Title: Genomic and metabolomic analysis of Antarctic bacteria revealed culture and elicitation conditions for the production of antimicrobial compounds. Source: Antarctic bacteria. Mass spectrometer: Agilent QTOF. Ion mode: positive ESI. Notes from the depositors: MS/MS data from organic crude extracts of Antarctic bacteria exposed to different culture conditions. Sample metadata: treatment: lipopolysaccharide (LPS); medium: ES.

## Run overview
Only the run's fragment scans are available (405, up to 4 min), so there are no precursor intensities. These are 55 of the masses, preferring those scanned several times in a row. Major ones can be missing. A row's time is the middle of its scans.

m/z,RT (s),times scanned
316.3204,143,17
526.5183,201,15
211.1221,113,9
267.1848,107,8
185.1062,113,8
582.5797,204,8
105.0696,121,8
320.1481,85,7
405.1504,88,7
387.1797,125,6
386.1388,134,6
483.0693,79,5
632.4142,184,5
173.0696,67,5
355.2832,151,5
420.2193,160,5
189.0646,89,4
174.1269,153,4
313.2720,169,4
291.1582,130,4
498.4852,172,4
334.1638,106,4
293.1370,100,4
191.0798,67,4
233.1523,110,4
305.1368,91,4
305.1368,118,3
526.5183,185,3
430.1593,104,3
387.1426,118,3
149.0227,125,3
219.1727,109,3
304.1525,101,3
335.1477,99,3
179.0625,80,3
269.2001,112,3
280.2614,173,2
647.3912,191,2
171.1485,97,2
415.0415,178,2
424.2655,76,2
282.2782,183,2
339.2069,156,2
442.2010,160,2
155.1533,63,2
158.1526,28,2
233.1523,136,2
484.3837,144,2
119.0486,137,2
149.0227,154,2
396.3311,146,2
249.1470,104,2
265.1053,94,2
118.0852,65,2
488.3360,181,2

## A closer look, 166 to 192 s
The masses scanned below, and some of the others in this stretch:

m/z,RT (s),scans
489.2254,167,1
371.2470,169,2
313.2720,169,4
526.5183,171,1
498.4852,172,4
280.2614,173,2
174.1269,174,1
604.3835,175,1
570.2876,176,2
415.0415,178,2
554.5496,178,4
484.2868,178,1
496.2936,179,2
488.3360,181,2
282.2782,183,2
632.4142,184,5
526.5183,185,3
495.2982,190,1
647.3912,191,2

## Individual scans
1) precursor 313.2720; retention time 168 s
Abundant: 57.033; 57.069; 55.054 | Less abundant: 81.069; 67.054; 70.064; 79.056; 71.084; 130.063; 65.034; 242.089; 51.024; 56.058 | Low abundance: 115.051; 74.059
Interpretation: By mass alone: 79.056 C6H7+, 71.084 C5H11+, 70.064 C4H8N+, 57.069 C4H9+, 57.033 C3H5O+, 55.054 C4H7+, 51.024 C4H3+. Possible markers: 70.064 (proline immonium). No confident formula. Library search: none.

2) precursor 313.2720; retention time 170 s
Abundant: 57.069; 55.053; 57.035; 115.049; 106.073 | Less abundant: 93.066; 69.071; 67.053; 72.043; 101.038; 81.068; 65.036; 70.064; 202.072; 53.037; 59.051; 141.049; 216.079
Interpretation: By mass alone: 72.043 C3H6NO+, 70.064 C4H8N+, 69.071 C5H9+, 59.051 C3H7O+, 57.069 C4H9+, 57.035 C3H5O+, 55.053 C4H7+. Possible markers: 70.064 (proline immonium). No confident formula. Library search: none.

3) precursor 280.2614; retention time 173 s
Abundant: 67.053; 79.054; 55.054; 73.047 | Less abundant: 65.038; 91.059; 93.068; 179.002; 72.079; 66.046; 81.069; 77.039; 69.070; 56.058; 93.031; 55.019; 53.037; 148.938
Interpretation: Best ion formula, uncertain: C18H34NO+.
Peaks: 93.068 = C7H9+; 81.069 = C6H9+; 79.054 = C6H7+; 77.039 = C6H5+; 69.070 = C5H9+; 67.053 = C5H7+; 65.038 = C5H5+; 55.054 = C4H7+; 55.019 = C3H3O+; 53.037 = C4H5+

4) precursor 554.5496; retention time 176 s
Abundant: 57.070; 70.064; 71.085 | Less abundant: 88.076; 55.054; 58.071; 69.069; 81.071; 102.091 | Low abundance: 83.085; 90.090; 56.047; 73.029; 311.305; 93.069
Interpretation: Best ion formula, uncertain: C35H72NO3+.
Peaks: 83.085 = C6H11+; 81.071 = C6H9+; 71.085 = C5H11+; 69.069 = C5H9+; 57.070 = C4H9+; 55.054 = C4H7+

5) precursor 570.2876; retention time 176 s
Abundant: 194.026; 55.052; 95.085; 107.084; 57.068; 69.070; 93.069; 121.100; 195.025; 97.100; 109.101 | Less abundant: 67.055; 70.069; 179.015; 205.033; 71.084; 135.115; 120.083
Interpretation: By mass alone: 109.101 C8H13+, 97.100 C7H13+, 95.085 C7H11+, 71.084 C5H11+, 69.070 C5H9+, 67.055 C5H7+, 57.068 C4H9+. No confident formula. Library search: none.

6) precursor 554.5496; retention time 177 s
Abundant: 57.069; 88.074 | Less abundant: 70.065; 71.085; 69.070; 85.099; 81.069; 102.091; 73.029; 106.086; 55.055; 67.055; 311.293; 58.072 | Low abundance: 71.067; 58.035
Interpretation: Best ion formula, uncertain: C35H72NO3+.
Peaks: 311.293 = C20H39O2+; 85.099 = C6H13+; 81.069 = C6H9+; 73.029 = C3H5O2+; 71.085 = C5H11+; 69.070 = C5H9+; 67.055 = C5H7+; 57.069 = C4H9+; 55.055 = C4H7+

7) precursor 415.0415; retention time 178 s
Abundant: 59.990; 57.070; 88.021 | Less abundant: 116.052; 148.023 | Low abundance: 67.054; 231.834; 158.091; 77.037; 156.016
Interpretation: By mass alone: 57.070 C4H9+. Formula candidates: C15H15N2O10S+ 0.08. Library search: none.

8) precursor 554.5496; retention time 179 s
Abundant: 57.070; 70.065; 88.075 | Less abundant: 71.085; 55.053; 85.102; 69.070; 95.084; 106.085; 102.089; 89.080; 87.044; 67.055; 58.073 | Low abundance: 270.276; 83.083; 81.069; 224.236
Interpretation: Best ion formula, uncertain: C35H72NO3+.
Peaks: 95.084 = C7H11+; 87.044 = C4H7O2+; 85.102 = C6H13+; 71.085 = C5H11+; 69.070 = C5H9+; 67.055 = C5H7+; 57.070 = C4H9+; 55.053 = C4H7+

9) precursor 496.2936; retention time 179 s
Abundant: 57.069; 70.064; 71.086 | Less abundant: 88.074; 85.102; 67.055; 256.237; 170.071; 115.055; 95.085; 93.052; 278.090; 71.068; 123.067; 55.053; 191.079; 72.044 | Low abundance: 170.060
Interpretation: Best ion formula, uncertain: C28H44NNaO3P+. This ion alone may not settle the call.
Peaks: 191.079 = C6H17NaO3P+; 115.055 = C9H7+; 95.085 = C7H11+; 85.102 = C6H13+; 71.086 = C5H11+; 70.064 = C4H8N+; 67.055 = C5H7+; 57.069 = C4H9+; 55.053 = C4H7+

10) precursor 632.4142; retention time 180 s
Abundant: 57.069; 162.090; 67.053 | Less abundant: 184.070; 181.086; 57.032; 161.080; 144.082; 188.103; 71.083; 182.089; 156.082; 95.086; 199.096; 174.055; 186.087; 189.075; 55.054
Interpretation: By mass alone: 95.086 C7H11+, 57.069 C4H9+, 55.054 C4H7+. No confident formula. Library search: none.

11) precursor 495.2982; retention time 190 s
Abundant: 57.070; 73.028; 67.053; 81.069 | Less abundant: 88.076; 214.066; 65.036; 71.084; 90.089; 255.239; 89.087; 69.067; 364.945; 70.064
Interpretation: C29H45NaO3P+; most likely C29H45O3P as [M+Na]+. No structure assigned. Likely class: Benzene and substituted derivatives. This ion alone may not settle the call.
Peaks: 81.069 = C6H9+; 71.084 = C5H11+; 67.053 = C5H7+; 57.070 = C4H9+

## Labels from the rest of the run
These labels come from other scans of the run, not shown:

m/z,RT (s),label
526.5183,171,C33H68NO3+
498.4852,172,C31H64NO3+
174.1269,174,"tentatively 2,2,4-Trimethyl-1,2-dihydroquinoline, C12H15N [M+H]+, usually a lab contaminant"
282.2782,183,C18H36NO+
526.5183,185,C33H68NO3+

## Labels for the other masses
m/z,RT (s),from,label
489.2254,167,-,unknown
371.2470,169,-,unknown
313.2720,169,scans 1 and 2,unknown
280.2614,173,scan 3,tentatively C18H34NO+
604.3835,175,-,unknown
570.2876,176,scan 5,unknown
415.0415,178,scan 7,unknown
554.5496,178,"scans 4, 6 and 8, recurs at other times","tentatively C35H72NO3+ (perhaps background, or a peak's tail)"
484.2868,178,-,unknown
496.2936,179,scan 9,tentatively C28H44NNaO3P+
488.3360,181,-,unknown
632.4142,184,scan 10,unknown
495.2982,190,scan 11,probably C29H45O3P [M+Na]+
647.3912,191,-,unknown